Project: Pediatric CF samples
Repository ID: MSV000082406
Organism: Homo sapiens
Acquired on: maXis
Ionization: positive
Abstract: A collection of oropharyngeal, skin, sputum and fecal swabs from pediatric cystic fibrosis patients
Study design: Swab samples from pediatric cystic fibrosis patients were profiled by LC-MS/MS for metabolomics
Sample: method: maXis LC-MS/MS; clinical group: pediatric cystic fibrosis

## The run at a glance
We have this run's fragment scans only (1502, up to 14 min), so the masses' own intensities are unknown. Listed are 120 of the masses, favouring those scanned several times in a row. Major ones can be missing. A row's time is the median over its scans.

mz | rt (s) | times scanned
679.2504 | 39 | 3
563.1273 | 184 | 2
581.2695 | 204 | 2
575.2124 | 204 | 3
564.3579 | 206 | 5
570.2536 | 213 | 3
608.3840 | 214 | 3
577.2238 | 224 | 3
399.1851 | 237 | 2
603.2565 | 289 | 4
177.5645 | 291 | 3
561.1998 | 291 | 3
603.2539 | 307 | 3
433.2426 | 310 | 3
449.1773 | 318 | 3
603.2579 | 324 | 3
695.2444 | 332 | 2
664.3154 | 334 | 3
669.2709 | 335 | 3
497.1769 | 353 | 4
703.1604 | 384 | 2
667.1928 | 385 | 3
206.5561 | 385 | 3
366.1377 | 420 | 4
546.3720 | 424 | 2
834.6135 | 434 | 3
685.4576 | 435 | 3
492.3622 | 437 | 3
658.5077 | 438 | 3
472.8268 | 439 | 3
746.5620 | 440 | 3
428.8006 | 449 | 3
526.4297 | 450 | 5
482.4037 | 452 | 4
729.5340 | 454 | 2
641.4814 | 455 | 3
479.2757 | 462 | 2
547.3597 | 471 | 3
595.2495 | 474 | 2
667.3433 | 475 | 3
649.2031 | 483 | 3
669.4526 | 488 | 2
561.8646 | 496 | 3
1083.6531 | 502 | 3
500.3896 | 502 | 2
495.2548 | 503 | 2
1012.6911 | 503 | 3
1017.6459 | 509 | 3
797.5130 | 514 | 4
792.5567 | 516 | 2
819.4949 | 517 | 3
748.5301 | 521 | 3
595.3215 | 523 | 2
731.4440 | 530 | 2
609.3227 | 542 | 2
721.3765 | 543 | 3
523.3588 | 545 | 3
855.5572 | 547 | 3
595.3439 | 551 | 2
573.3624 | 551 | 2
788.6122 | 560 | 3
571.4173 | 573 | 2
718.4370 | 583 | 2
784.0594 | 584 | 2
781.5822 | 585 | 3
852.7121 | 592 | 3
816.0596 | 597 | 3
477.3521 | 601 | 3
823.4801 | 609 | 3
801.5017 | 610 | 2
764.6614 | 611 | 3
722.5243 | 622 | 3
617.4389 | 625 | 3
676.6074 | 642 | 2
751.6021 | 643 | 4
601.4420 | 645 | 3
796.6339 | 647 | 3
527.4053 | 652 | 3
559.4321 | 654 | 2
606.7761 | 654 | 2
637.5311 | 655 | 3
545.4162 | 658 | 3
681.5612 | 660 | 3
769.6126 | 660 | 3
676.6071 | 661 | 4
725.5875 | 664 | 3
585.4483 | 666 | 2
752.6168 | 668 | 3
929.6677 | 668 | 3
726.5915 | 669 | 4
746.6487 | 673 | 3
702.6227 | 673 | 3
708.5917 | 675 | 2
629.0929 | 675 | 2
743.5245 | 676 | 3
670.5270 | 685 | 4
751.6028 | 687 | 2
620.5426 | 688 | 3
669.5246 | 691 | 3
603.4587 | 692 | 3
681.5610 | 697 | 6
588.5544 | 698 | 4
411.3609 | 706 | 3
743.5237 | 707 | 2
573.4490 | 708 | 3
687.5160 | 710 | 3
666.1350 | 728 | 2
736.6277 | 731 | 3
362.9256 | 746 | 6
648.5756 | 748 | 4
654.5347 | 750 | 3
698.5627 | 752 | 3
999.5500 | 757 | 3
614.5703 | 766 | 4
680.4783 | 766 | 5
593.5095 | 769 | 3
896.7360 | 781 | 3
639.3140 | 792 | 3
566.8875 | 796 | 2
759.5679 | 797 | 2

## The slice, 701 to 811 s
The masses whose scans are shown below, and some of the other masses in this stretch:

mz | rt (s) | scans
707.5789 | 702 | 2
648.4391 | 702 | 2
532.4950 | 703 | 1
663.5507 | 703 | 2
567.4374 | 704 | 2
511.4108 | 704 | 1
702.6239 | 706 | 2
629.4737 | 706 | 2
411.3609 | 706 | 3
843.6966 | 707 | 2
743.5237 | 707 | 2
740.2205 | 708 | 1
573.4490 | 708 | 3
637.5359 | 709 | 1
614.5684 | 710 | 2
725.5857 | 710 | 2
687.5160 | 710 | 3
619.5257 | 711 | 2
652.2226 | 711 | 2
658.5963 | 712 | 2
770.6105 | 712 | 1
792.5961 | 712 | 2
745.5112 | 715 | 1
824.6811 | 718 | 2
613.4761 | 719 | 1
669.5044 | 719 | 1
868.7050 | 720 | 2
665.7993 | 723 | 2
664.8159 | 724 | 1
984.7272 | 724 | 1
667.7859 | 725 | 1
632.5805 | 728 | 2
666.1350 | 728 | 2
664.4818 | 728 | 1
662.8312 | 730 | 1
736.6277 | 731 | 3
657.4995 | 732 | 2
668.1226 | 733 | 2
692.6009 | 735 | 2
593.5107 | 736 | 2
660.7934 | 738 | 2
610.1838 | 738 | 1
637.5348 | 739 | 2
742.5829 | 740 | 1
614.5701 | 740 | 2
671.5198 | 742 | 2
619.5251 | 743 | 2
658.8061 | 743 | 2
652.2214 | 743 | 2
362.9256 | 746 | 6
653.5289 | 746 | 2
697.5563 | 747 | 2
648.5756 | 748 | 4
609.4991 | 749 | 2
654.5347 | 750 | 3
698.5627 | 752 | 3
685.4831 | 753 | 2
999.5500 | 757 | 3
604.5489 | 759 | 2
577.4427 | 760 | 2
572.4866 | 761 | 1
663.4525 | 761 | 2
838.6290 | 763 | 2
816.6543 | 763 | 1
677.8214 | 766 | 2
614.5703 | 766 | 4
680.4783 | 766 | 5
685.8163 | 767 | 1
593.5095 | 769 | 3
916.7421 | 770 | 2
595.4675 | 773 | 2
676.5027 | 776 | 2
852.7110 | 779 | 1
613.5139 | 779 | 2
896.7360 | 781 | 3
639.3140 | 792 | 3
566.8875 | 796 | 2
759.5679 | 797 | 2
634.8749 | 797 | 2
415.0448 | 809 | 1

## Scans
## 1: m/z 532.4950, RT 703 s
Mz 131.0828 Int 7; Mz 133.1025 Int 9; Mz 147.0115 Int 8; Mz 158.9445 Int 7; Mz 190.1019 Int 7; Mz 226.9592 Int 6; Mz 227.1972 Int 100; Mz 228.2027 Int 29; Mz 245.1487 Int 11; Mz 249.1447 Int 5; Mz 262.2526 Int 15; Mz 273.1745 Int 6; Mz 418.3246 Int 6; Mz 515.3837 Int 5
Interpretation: Composition C31H66NO5+; not identified further. A better scan would help confirm this. Some main peaks are unassigned, so the spectrum may be mixed.

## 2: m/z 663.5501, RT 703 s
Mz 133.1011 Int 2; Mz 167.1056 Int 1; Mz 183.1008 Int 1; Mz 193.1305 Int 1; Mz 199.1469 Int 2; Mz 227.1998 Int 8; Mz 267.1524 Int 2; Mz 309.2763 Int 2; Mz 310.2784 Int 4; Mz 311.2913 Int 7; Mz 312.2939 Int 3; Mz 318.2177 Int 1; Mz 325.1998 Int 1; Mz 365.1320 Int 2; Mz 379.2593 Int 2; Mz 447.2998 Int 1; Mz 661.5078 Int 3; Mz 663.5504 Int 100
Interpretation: Ion formula probably C41H75O6+. A better scan would help confirm this.

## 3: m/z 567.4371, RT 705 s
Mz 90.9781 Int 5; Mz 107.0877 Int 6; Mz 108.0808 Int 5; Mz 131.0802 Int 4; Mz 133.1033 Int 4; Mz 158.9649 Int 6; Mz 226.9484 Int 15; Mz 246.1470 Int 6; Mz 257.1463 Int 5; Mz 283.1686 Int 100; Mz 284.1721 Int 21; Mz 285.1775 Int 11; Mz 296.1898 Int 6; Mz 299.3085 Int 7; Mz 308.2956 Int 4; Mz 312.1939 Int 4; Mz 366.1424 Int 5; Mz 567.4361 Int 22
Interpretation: Ion formula probably C37H59O4+. A better scan would help confirm this. (p = 0.67).
Peak assignments:
m/z 283.1686 C19H23O2+
m/z 567.4361 C37H59O4+ (precursor)

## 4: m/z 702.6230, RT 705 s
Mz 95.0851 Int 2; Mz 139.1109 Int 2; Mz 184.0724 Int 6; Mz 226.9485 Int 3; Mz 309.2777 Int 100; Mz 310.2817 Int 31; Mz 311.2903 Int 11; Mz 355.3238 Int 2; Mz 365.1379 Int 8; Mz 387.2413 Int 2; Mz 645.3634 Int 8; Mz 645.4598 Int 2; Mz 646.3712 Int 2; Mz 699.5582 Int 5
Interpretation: Ion formula probably C41H84NO7+. (p = 0.55).
Peak assignments:
m/z 309.2777 C20H37O2+

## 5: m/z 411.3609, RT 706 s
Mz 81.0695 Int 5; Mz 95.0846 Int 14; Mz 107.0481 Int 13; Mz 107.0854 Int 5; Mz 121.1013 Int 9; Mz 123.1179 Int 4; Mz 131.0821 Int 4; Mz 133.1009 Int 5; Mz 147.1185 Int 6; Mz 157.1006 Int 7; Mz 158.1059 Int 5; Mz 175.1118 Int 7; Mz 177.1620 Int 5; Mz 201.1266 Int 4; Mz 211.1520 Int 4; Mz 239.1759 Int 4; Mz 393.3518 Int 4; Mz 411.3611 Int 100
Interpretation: Composition C29H47O+; not identified further.

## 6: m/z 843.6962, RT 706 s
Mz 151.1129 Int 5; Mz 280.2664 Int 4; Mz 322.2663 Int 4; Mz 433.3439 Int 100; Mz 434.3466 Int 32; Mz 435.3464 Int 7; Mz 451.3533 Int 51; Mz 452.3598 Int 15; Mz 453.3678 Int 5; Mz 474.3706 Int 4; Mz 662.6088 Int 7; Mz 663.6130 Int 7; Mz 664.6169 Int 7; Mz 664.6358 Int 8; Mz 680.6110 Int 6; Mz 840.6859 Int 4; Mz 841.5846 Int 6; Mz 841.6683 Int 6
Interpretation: Ion formula probably C58H92NaO2+. (p = 0.85).
Peak assignments:
m/z 452.3598 C29H49NaO2+•
m/z 453.3678 C29H50NaO2+

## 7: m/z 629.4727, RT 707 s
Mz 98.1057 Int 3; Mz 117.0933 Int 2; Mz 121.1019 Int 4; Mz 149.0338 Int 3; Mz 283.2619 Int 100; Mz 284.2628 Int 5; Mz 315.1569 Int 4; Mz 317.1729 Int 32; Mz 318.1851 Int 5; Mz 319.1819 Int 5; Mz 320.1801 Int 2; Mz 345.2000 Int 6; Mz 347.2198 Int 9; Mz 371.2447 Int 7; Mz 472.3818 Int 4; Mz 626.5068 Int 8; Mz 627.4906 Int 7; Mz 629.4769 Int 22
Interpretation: Ion formula probably C39H65O6+. A better scan would help confirm this. (p = 0.81).
Peak assignments:
m/z 283.2619 C18H35O2+
m/z 317.1729 C19H25O4+
m/z 347.2198 C21H31O4+
m/z 629.4769 C39H65O6+ (precursor)

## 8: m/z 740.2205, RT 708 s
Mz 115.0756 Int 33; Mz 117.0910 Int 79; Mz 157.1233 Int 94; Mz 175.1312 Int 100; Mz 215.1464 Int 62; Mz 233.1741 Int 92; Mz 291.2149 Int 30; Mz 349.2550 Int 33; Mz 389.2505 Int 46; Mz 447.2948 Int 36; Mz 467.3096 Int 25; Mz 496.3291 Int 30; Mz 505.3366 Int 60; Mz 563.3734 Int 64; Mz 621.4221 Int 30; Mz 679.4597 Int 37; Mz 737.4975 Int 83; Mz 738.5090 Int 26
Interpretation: By mass alone: 117.0910 C6H13O2+, 115.0756 C6H11O2+.

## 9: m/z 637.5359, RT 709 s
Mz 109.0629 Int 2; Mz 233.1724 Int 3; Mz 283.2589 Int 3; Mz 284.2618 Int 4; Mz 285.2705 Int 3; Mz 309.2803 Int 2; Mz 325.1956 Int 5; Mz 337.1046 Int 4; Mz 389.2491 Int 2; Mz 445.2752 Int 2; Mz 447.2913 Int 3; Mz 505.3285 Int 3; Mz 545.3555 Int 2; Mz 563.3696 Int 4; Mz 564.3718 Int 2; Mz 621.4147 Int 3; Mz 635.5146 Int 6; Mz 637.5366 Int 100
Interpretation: Ion formula probably C39H73O6+. A better scan would help confirm this.

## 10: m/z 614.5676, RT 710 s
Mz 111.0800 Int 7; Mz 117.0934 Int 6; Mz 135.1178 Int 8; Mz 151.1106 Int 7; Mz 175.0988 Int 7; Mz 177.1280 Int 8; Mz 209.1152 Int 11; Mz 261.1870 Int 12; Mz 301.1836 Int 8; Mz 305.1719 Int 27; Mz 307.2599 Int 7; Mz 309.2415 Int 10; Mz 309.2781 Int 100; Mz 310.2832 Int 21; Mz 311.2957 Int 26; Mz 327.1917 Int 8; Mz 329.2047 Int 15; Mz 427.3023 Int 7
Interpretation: Ion formula probably C37H76NO5+. A better scan would help confirm this.

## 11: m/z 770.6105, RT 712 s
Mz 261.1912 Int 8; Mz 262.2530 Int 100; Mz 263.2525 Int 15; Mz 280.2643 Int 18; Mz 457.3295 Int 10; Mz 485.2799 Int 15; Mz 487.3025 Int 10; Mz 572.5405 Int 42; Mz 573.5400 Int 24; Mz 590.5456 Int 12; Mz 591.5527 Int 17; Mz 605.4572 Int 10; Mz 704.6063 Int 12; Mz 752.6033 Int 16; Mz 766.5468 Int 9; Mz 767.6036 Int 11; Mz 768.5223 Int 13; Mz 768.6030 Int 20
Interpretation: Likely the lipid HexCer 38:2;O3 (C44H83NO9, [M+H]+). (p = 0.78).
Peak assignments:
m/z 262.2530 C18H32N+
m/z 572.5405 C38H70NO2+ (loss of C6H14O7)
m/z 573.5400 C42H69+
m/z 752.6033 C44H82NO8+ (loss of H2O)

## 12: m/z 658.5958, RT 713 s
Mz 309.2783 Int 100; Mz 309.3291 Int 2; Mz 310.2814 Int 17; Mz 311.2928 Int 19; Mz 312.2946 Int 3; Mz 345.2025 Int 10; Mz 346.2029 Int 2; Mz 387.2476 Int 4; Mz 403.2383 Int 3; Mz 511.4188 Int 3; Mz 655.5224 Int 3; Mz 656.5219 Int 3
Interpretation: Ion formula probably C39H80NO6+. (p = 0.59).
Peak assignments:
m/z 309.2783 C20H37O2+
m/z 311.2928 C20H39O2+
Chance of each structure for C39H76O6 [M+NH4]+:
CCCCCCCCC=CCCCCCCCC(=O)OCCOCCOCCOCCOCCCCCCCCCCCCC (in silico): 0.15
something else: 0.85

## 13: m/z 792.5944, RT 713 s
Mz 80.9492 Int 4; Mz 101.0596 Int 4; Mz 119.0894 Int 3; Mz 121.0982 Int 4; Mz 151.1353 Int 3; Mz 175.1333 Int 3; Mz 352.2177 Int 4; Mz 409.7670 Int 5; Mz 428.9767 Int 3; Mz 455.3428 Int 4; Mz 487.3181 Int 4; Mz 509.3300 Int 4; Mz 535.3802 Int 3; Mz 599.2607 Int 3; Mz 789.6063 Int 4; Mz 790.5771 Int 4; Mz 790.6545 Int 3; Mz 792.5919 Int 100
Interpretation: Composition C44H83NNaO9+; not identified further. Another ion of the same compound would help confirm this.

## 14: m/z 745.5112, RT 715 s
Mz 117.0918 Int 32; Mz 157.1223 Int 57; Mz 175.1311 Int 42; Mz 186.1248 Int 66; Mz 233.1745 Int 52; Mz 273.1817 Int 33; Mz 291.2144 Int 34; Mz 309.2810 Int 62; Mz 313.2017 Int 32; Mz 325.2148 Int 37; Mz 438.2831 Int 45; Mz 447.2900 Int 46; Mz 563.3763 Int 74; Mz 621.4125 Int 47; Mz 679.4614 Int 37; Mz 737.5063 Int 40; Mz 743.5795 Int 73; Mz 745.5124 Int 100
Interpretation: By mass alone: 157.1223 C9H17O2+.

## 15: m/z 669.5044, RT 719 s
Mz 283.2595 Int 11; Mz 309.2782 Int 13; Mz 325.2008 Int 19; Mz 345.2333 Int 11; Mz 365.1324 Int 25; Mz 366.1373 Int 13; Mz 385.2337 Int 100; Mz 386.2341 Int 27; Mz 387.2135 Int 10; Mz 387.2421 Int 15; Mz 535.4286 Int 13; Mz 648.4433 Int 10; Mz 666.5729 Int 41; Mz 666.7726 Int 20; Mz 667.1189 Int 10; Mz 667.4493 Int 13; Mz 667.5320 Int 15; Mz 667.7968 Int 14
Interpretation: Ion formula probably C42H69O6+. A better scan would help confirm this.

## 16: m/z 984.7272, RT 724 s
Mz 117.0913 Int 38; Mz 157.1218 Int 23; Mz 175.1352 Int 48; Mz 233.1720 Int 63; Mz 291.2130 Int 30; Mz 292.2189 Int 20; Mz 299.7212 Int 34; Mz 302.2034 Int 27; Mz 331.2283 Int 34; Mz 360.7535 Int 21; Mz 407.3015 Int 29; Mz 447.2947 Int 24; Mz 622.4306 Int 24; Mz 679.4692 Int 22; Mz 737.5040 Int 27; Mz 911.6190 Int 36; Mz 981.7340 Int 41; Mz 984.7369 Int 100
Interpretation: By mass alone: 157.1218 C9H17O2+, 117.0913 C6H13O2+.

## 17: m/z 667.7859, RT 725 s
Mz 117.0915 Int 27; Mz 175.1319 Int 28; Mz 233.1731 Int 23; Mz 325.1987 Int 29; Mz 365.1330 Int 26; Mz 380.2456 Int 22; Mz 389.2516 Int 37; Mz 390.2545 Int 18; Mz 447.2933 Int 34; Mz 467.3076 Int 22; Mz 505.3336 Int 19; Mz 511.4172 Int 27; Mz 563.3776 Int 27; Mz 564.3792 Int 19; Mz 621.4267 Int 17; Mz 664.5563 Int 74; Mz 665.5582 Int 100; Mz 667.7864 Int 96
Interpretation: No annotation.

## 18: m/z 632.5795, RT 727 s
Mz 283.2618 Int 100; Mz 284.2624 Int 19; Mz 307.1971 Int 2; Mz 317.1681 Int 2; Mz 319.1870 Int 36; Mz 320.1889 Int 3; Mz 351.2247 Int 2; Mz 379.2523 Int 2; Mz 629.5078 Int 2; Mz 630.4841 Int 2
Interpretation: [M+NH4]+ of C37H74O6; a weak lead is CCCCCCCCCCCCCCCC(=O)OCCOCCOCCOCCOCCCCCCCCCCCCC or something close to it. (p = 0.51). Likely class: Fatty Acyls.
Peak assignments:
m/z 283.2618 C18H35O2+
Chance of each structure for C37H74O6 [M+NH4]+:
CCCCCCCCCCCCCCCC(=O)OCCOCCOCCOCCOCCCCCCCCCCCCC: 0.39
something else: 0.61

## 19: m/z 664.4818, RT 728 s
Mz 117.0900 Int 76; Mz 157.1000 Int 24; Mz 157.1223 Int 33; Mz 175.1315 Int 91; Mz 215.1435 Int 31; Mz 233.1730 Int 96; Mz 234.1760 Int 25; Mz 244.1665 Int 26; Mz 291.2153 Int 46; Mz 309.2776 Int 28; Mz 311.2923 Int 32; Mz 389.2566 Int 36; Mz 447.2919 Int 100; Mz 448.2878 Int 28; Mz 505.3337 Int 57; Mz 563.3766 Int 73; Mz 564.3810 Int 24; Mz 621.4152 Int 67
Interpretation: By mass alone: 157.1223 C9H17O2+, 157.1000 C12H13+.

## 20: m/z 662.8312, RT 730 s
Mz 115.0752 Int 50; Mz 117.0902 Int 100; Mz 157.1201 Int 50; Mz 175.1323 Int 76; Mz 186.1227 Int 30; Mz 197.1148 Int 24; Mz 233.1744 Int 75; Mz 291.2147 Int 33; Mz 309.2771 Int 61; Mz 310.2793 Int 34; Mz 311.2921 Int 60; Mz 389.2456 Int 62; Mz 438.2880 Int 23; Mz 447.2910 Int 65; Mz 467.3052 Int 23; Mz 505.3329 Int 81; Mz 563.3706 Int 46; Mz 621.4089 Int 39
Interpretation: By mass alone: 115.0752 C6H11O2+.

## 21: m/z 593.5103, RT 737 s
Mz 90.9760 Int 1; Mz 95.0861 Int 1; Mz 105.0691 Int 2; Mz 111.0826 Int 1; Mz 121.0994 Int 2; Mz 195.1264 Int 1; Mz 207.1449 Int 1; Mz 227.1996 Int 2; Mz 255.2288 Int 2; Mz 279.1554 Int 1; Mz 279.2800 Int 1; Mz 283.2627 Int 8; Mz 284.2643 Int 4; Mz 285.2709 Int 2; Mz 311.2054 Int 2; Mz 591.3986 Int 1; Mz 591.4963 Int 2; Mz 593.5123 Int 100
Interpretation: Ion formula probably C35H70NaO5+. Another ion of the same compound would help confirm this.

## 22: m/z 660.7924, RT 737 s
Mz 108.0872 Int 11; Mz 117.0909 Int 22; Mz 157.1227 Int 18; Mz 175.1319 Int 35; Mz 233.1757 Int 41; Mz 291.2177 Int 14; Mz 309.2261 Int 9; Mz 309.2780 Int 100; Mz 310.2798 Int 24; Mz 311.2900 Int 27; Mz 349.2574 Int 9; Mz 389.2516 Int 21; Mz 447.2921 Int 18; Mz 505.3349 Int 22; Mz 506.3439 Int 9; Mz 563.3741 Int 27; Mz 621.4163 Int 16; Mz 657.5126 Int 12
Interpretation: By mass alone: 157.1227 C9H17O2+, 117.0909 C6H13O2+.

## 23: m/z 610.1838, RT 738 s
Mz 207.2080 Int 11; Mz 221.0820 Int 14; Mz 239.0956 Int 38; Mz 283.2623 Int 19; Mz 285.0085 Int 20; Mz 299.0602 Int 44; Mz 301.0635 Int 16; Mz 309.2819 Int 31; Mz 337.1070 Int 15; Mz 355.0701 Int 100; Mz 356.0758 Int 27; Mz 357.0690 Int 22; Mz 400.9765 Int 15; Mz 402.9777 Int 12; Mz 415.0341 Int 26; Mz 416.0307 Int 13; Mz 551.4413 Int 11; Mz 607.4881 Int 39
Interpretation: Reads as siloxane background ion. A better scan would help confirm this. (p = 0.93)

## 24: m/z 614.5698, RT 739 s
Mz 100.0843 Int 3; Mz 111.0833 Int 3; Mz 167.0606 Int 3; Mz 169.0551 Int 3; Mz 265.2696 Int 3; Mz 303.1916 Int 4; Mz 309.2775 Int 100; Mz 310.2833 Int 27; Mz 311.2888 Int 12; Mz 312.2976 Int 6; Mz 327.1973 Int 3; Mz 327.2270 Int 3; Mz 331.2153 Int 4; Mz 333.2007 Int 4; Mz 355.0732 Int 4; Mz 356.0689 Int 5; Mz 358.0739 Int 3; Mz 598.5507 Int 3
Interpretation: Ion C37H76NO5+, likely [M+NH4]+ of C37H72O5; structure open. (p = 0.78).
Peak assignments:
m/z 309.2775 C20H37O2+

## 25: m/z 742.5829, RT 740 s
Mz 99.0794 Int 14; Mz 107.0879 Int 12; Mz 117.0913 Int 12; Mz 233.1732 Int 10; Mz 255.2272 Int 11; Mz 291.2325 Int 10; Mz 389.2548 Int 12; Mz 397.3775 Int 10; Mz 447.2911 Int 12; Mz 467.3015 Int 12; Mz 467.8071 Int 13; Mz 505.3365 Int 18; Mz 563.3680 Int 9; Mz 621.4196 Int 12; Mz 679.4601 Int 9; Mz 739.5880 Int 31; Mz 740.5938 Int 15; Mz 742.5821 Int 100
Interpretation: By mass alone: 117.0913 C6H13O2+.

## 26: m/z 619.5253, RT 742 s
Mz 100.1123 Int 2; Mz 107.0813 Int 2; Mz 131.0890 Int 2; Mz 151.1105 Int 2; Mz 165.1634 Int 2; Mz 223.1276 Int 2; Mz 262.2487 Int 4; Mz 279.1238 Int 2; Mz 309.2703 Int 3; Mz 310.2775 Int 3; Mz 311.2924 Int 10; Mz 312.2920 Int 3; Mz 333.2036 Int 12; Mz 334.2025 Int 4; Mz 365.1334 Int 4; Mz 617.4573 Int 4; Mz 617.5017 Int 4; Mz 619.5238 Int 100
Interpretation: Appears at about the same time as scan 24, and the two masses fit one molecule, C37H72O5, as [M+NH4]+ there and [M+Na]+ here. Going by this scan only: By mass alone: 165.1634 C12H21+, 107.0813 C3H11N2O2+, 100.1123 C6H14N+.

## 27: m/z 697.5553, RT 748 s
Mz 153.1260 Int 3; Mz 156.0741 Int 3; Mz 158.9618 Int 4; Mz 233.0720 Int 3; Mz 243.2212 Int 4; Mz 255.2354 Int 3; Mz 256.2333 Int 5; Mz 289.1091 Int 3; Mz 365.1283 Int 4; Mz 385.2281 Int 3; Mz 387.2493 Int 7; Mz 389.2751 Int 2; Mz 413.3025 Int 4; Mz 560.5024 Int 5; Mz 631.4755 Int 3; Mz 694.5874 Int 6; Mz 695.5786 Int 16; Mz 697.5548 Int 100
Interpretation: Unassigned.

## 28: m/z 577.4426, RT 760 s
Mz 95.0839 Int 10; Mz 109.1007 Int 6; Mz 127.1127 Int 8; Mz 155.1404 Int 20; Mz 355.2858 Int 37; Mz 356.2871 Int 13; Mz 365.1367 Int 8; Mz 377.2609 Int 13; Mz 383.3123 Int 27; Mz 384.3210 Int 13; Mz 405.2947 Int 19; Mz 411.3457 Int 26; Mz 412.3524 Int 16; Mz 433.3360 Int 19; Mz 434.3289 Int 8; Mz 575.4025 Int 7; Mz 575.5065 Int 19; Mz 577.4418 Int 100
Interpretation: Composition C33H62NaO6+; not identified further. A better scan would help confirm this.

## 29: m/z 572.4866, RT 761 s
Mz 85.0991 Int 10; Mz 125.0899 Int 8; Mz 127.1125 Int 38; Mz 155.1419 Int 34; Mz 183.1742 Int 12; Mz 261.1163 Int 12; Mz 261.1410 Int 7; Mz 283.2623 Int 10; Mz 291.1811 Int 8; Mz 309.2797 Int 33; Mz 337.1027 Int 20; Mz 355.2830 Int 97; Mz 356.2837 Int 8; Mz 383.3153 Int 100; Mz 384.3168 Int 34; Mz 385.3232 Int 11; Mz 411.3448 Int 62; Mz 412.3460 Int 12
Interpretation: Level 3: TG 30:0 | C33H62O6 | [M+NH4]+. Only the total of carbons and double bonds is known.
Peak assignments:
m/z 155.1419 C10H19O+
m/z 183.1742 C12H23O+
m/z 283.2623 C18H35O2+
m/z 355.2830 C21H39O4+
m/z 383.3153 C23H43O4+ (loss of C10H23NO2)
m/z 411.3448 C25H47O4+ (loss of C8H19NO2)

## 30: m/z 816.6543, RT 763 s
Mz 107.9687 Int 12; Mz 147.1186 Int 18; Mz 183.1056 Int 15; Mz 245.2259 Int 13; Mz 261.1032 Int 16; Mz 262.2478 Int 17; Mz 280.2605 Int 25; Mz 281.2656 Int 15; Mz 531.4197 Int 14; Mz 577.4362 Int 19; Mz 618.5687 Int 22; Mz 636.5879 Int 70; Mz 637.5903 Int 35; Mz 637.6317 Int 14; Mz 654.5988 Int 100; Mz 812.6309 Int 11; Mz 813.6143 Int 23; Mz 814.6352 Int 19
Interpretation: Likely the lipid HexCer 40:1;O4 (C46H89NO10, [M+H]+). (p = 0.74).
Peak assignments:
m/z 245.2259 C18H29+
m/z 618.5687 C44H74O+•
m/z 636.5879 C40H78NO4+ (loss of C6H12O6)
m/z 637.5903 C44H77O2+
m/z 654.5988 C40H80NO5+ (loss of C6H10O5)

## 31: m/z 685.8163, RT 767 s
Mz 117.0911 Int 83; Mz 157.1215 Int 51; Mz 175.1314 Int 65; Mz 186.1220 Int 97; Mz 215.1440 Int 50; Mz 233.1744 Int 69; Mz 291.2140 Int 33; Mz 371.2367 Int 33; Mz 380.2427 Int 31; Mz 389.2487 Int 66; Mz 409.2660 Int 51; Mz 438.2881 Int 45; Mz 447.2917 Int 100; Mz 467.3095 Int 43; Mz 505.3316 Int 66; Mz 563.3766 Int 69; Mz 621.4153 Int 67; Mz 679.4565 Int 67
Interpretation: By mass alone: 117.0911 C6H13O2+.

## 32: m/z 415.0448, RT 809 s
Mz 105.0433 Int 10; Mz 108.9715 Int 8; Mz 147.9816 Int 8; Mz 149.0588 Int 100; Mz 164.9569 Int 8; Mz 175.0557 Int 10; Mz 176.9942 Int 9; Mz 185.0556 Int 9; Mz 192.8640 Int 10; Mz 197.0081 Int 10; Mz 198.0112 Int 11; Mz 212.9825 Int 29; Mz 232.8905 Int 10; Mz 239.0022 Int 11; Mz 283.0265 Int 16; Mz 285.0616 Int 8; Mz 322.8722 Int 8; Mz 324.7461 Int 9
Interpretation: Ion C15H16ClN4O6S+, likely [M+H]+ of C15H15ClN4O6S; structure open. A better scan would help confirm this. (p = 0.80).
Peak assignments:
m/z 176.9942 C6H6ClO4+
m/z 185.0556 C7H9N2O4+
m/z 197.0081 C8H5O6+
m/z 239.0022 C10H8ClN2OS+ (loss of C5H8N2O5)
Chance of each structure for C15H15ClN4O6S [M+H]+:
CCOC(=O)c1ccccc1S(=O)(=O)NC(=O)Nc1nc(Cl)cc(OC)n1: 0.40
something else: 0.60

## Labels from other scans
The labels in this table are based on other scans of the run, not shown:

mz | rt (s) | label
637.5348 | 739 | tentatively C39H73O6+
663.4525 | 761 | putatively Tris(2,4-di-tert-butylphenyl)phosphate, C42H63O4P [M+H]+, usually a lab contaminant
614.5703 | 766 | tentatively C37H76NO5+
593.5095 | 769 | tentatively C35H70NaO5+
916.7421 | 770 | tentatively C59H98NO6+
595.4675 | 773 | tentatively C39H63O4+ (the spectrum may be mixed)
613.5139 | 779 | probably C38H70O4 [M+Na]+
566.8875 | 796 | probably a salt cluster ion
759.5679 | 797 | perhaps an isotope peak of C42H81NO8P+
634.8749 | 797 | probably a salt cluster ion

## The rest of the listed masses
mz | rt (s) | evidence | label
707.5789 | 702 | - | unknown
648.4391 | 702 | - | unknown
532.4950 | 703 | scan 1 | probably C31H66NO5+ (the spectrum may be mixed)
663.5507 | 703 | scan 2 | tentatively C41H75O6+
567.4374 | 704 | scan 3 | tentatively C37H59O4+
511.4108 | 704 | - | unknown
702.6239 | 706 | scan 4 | tentatively C41H84NO7+
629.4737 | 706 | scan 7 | tentatively C39H65O6+
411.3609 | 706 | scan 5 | probably C29H47O+
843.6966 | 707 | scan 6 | tentatively C58H92NaO2+
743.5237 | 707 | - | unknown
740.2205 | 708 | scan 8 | unknown
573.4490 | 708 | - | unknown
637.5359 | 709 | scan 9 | tentatively C39H73O6+
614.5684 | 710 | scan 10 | tentatively C37H76NO5+
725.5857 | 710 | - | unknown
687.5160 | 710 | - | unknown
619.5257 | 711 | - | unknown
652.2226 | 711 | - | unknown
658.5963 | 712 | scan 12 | tentatively C39H80NO6+
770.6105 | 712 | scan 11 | likely HexCer 38:2;O3, C44H83NO9 [M+H]+
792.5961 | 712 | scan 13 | probably C44H83NNaO9+
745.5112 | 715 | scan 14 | unknown
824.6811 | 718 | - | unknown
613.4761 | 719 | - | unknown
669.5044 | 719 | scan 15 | tentatively C42H69O6+
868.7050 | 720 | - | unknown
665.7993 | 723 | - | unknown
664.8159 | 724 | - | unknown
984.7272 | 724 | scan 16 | unknown
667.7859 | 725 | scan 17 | unknown
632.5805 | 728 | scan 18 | tentatively CCCCCCCCCCCCCCCC(=O)OCCOCCOCCOCCOCCCCCCCCCCCCC or an isomer, C37H74O6 [M+NH4]+, usually a lab contaminant
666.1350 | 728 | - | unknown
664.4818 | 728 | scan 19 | unknown
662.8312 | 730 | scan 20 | unknown
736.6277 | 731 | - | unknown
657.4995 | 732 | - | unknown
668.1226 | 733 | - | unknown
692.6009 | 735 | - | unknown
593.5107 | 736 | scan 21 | tentatively C35H70NaO5+
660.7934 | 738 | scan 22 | unknown
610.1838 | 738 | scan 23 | probably a siloxane background ion
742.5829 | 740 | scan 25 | unknown
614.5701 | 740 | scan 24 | probably C37H72O5 [M+NH4]+
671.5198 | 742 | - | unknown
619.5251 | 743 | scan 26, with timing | probably [M+Na]+ of the molecule that gives 614.5701 (C37H72O5)
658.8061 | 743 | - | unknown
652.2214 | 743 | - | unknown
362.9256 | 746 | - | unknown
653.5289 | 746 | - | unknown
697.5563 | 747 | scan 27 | unknown
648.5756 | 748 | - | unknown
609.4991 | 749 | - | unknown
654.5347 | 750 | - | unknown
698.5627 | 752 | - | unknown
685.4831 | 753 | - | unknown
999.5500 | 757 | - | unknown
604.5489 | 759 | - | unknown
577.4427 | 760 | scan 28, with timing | probably [M+Na]+ of the molecule that gives 572.4866 (TG 30:0)
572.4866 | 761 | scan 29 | TG 30:0, C33H62O6 [M+NH4]+
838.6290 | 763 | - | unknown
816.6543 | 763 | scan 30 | likely HexCer 40:1;O4, C46H89NO10 [M+H]+
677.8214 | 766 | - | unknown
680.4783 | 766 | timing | probably [M+NH4]+ of the molecule that gives 663.4525 (putatively Tris(2,4-di-tert-butylphenyl)phosphate), usually a lab contaminant
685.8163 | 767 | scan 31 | unknown
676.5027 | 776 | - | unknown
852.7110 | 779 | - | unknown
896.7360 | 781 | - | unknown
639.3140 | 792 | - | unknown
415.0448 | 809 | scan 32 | probably C15H15ClN4O6S [M+H]+

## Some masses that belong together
- At 740 s, 2 masses probably come from one molecule, C37H72O5: 614.5701 [M+NH4]+ and 619.5251 [M+Na]+.
- At 761 s, 2 masses probably come from one molecule, TG 30:0 (C33H62O6): 572.4866 [M+NH4]+ and 577.4427 [M+Na]+.
- At 761 s, 2 masses probably come from one molecule, putatively Tris(2,4-di-tert-butylphenyl)phosphate (C42H63O4P), usually a lab contaminant: 663.4525 [M+H]+ and 680.4783 [M+NH4]+.